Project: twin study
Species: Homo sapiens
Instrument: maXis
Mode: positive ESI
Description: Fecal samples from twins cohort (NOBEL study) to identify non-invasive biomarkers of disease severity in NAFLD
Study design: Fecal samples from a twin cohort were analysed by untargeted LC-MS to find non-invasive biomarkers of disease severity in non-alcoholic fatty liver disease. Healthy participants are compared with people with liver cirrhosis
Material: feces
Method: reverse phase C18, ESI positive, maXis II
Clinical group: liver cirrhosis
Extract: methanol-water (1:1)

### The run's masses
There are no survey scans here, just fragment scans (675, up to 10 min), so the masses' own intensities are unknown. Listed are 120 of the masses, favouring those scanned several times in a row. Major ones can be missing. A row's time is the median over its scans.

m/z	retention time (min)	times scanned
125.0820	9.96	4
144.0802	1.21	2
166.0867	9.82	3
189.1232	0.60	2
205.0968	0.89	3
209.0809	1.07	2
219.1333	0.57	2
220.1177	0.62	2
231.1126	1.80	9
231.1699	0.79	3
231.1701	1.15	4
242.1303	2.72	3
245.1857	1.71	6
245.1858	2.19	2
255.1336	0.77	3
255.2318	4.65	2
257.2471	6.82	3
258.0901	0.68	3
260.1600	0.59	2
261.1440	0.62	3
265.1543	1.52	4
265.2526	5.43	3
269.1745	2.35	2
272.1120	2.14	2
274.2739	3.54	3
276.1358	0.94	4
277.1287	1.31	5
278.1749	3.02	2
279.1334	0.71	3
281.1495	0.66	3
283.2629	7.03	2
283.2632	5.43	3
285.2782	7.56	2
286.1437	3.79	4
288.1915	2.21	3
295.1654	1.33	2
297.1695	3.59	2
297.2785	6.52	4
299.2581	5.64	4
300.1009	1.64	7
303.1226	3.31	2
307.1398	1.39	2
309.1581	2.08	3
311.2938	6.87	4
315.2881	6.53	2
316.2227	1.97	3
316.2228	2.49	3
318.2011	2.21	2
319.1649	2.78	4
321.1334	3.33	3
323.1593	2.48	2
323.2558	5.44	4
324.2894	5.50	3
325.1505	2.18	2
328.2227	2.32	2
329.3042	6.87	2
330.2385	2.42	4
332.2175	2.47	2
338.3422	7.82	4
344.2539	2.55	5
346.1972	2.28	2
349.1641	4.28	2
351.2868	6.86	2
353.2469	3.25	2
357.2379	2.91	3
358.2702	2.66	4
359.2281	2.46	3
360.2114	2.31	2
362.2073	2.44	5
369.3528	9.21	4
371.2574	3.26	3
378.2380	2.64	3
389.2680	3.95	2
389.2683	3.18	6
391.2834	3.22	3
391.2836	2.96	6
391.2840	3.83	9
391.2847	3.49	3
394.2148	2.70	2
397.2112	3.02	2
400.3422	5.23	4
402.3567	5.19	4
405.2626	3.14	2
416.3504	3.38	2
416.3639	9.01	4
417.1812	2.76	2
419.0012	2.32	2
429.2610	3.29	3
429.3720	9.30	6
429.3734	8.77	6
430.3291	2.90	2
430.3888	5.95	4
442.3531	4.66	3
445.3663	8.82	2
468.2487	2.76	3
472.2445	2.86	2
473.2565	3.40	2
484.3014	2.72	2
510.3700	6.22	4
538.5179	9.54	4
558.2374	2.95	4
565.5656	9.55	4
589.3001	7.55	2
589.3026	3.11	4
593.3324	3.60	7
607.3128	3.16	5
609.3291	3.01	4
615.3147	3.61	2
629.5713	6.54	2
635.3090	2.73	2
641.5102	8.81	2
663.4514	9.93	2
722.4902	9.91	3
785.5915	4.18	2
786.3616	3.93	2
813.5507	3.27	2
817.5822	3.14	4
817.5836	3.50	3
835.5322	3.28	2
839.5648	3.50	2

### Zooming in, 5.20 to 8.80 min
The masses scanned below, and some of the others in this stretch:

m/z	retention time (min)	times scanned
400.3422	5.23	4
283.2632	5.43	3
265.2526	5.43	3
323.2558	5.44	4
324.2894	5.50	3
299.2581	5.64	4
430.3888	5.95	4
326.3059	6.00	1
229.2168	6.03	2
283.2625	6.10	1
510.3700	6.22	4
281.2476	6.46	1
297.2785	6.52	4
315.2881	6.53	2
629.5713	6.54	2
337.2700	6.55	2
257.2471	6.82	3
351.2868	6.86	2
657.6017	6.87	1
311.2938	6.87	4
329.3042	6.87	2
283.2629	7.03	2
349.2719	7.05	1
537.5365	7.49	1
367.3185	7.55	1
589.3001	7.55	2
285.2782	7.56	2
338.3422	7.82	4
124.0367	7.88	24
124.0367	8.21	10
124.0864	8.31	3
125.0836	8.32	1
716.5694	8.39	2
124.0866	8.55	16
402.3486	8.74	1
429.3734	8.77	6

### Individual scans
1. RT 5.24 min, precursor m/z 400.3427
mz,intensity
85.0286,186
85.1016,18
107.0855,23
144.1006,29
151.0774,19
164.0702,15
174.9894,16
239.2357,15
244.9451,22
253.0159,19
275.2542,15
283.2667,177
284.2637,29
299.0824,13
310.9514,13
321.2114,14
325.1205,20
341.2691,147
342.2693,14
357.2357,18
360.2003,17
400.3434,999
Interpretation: Fragments: 341.2691 C20H37O4+, 144.1006 C7H14NO2+, 107.0855 C8H11+, 85.0286 C4H5O2+. acylcarnitine; CAR 16:0; C23H45NO4; [M+H]+.

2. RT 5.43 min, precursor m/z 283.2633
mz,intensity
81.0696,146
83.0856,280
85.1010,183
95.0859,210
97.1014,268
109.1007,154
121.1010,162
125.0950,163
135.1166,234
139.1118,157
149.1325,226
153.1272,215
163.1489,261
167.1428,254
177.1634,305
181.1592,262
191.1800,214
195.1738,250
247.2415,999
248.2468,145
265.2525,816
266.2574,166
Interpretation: Peaks explained: 265.2525 C18H33O+, 247.2415 C18H31+. Ion formula C18H35O2+; adduct and structure open.

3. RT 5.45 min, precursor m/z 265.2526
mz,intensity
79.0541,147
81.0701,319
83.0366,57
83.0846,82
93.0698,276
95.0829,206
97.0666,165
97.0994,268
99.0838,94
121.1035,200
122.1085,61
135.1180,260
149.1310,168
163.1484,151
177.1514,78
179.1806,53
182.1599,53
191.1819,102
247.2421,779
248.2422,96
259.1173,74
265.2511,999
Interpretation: Assigned product ions: 247.2421 C18H31+, 81.0701 C6H9+. Ion formula C18H33O+; adduct and structure open.

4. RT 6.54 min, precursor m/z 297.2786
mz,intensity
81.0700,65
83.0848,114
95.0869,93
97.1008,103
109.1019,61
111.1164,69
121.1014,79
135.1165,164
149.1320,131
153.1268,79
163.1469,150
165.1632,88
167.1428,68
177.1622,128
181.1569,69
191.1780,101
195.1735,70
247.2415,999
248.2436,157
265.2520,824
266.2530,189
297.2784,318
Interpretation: Fragment formulas: 265.2520 C18H33O+, 247.2415 C18H31+, 163.1469 C12H19+, 135.1165 C10H15+. Ion formula C19H37O2+; adduct and structure open. Class: Fatty Acyls.

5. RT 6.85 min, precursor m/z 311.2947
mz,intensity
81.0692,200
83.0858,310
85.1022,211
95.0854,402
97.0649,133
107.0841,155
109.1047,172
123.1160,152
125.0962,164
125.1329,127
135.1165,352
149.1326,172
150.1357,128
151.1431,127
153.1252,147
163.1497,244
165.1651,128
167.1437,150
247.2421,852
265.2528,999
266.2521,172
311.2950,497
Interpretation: Assigned product ions: 265.2528 C18H33O+, 247.2421 C18H31+. Likely formula C20H38O2 ([M+H]+, ion C20H39O2+).

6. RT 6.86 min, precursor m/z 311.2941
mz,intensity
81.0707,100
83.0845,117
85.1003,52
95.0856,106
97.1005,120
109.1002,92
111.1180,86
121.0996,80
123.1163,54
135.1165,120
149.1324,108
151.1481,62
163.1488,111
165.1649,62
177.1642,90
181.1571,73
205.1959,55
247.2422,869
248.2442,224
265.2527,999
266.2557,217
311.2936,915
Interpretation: Assigned product ions: 265.2527 C18H33O+, 247.2422 C18H31+. Likely formula C20H38O2 ([M+H]+, ion C20H39O2+).

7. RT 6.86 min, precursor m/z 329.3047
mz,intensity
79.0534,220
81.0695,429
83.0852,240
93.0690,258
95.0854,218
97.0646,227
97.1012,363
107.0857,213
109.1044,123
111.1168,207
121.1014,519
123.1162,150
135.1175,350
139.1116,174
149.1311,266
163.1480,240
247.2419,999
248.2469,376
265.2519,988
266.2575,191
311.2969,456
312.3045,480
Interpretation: Fragment formulas: 265.2519 C18H33O+, 247.2419 C18H31+, 149.1311 C11H17+, 121.1014 C9H13+, 97.1012 C7H13+, 81.0695 C6H9+. Likely formula C20H40O3 ([M+H]+, ion C20H41O3+).
Structure candidates for C20H40O3 [M+H]+, most likely first: ethyl 12-hydroxyoctadecanoate, CCCCCCC(O)CCCCCCCCCCC(=O)OCC 0.06; ethyl 10-hydroxyoctadecanoate, CCCCCCCCC(O)CCCCCCCCC(=O)OCC 0.06; ethyl 9-hydroxyoctadecanoate, CCCCCCCCCC(O)CCCCCCCC(=O)OCC 0.04; ethyl 7-hydroxyoctadecanoate, CCCCCCCCCCCC(O)CCCCCC(=O)OCC 0.03; other 0.81

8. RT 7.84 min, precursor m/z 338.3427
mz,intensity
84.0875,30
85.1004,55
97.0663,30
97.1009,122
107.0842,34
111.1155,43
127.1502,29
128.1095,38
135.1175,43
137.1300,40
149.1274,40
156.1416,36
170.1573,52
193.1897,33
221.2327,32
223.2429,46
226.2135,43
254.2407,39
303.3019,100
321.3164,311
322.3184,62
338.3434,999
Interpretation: Neutral losses: NH3 to 321.3164. Small ions: 111.1155 C8H15+, 97.1009 C7H13+, 85.1004 C6H13+.

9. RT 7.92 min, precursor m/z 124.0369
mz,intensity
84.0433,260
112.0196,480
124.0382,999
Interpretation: Best ion formula, uncertain: C4H7NNaO2+. A better scan would help confirm this.

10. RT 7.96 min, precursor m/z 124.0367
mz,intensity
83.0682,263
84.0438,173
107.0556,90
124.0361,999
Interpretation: Best ion formula, uncertain: C4H7NNaO2+. A better scan would help confirm this.

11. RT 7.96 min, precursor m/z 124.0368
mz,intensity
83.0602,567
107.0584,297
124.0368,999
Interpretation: Best ion formula, uncertain: C4H7NNaO2+. A better scan would help confirm this.

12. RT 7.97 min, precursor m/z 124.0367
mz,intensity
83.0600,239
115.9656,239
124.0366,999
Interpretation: Best ion formula, uncertain: C4H7NNaO2+. A better scan would help confirm this.

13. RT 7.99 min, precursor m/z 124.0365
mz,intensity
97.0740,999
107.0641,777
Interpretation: Best ion formula, uncertain: C4H7NNaO2+. A better scan would help confirm this.

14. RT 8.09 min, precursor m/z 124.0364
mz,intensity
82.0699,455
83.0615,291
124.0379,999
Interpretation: Best ion formula, uncertain: C4H7NNaO2+. A better scan would help confirm this.

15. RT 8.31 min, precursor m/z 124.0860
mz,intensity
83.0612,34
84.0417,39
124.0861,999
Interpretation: Ion formula C6H10N3+; adduct and structure open. A better scan would help confirm this.

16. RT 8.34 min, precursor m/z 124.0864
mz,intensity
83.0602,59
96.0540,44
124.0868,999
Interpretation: Ion formula C6H10N3+; adduct and structure open. A better scan would help confirm this.

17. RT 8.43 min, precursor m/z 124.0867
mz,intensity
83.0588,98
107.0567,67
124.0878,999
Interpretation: Best ion formula, uncertain: C6H10N3+. A better scan would help confirm this.

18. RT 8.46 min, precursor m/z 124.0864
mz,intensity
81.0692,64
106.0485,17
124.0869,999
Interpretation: Best ion formula, uncertain: C6H10N3+. A better scan would help confirm this.

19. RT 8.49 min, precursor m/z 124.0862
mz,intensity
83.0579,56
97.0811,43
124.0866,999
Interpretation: Ion formula C6H10N3+; adduct and structure open. A better scan would help confirm this.

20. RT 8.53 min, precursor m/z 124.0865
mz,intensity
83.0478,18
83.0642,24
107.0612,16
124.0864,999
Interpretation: Likely formula C6H9N3 ([M+H]+, ion C6H10N3+).

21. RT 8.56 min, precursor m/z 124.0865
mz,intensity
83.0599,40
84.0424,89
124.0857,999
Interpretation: Ion formula C6H10N3+; adduct and structure open.

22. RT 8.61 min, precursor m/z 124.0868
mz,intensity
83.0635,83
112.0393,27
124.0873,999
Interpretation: Ion formula C6H10N3+; adduct and structure open. A better scan would help confirm this.

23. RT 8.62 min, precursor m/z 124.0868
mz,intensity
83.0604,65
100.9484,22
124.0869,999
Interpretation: Ion formula C6H10N3+; adduct and structure open. A better scan would help confirm this.

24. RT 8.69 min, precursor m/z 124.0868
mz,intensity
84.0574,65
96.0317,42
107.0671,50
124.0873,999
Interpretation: Best ion formula, uncertain: C6H10N3+.

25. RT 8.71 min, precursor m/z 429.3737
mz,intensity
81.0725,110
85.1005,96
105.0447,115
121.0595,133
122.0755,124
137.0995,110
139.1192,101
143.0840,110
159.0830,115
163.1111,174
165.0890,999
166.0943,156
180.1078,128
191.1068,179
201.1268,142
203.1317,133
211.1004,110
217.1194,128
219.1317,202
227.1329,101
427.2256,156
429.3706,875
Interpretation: Ion formula C29H49O2+; adduct and structure open. A better scan would help confirm this. Much of the strong signal is not assigned to this ion.

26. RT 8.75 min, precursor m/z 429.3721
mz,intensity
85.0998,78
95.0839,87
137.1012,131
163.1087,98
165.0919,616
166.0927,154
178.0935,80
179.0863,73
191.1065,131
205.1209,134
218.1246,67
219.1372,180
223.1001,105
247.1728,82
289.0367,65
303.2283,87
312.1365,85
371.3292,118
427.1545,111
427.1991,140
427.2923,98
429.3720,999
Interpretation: Peaks explained: 219.1372 C14H19O2+, 205.1209 C13H17O2+. Ion formula C29H49O2+; adduct and structure open.

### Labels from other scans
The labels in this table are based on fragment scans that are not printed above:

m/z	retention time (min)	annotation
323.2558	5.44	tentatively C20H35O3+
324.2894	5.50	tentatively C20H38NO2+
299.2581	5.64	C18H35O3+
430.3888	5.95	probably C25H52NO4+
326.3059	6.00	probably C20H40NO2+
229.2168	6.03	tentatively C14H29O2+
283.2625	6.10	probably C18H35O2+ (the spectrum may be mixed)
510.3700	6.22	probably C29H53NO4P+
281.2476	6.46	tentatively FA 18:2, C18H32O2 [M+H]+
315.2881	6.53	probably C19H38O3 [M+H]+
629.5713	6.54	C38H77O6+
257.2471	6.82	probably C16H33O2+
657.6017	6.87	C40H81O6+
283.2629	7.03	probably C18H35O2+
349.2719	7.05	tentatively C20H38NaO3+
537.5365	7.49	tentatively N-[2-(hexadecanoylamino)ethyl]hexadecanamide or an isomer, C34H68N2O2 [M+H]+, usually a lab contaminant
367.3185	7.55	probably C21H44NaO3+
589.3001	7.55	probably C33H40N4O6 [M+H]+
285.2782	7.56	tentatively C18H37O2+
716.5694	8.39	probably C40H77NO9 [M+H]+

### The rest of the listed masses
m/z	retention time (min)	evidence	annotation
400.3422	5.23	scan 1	CAR 16:0, C23H45NO4 [M+H]+
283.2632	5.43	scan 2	C18H35O2+
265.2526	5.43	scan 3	C18H33O+
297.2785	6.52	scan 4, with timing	probably [M+H-H2O]+ of the molecule that gives 315.2881 (C19H38O3)
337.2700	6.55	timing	probably [M+Na]+ of the molecule that gives 315.2881 (C19H38O3)
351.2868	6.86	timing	probably [M+Na]+ of the molecule that gives 329.3042 (C20H40O3)
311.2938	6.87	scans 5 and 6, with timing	probably [M+H-H2O]+ of the molecule that gives 329.3042 (C20H40O3)
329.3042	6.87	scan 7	probably C20H40O3 [M+H]+
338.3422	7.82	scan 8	no label
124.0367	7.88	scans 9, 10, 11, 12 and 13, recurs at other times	tentatively C4H7NNaO2+ (perhaps background, or a peak's tail)
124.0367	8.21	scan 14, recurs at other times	tentatively C4H7NNaO2+ (perhaps background, or a peak's tail)
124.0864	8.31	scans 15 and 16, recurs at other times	probably C6H10N3+ (perhaps background, or a peak's tail)
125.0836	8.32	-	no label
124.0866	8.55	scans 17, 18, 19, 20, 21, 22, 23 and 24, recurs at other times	probably C6H9N3 [M+H]+ (perhaps background, or a peak's tail)
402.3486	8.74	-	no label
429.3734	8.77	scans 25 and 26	probably C29H49O2+ (the spectrum may be mixed)

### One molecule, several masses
- At 6.53 min, 3 masses probably come from one molecule, C19H38O3: 315.2881 [M+H]+, 337.2700 [M+Na]+ and 297.2785 [M+H-H2O]+.
- At 6.87 min, 3 masses probably come from one molecule, C20H40O3: 329.3042 [M+H]+, 351.2868 [M+Na]+ and 311.2938 [M+H-H2O]+.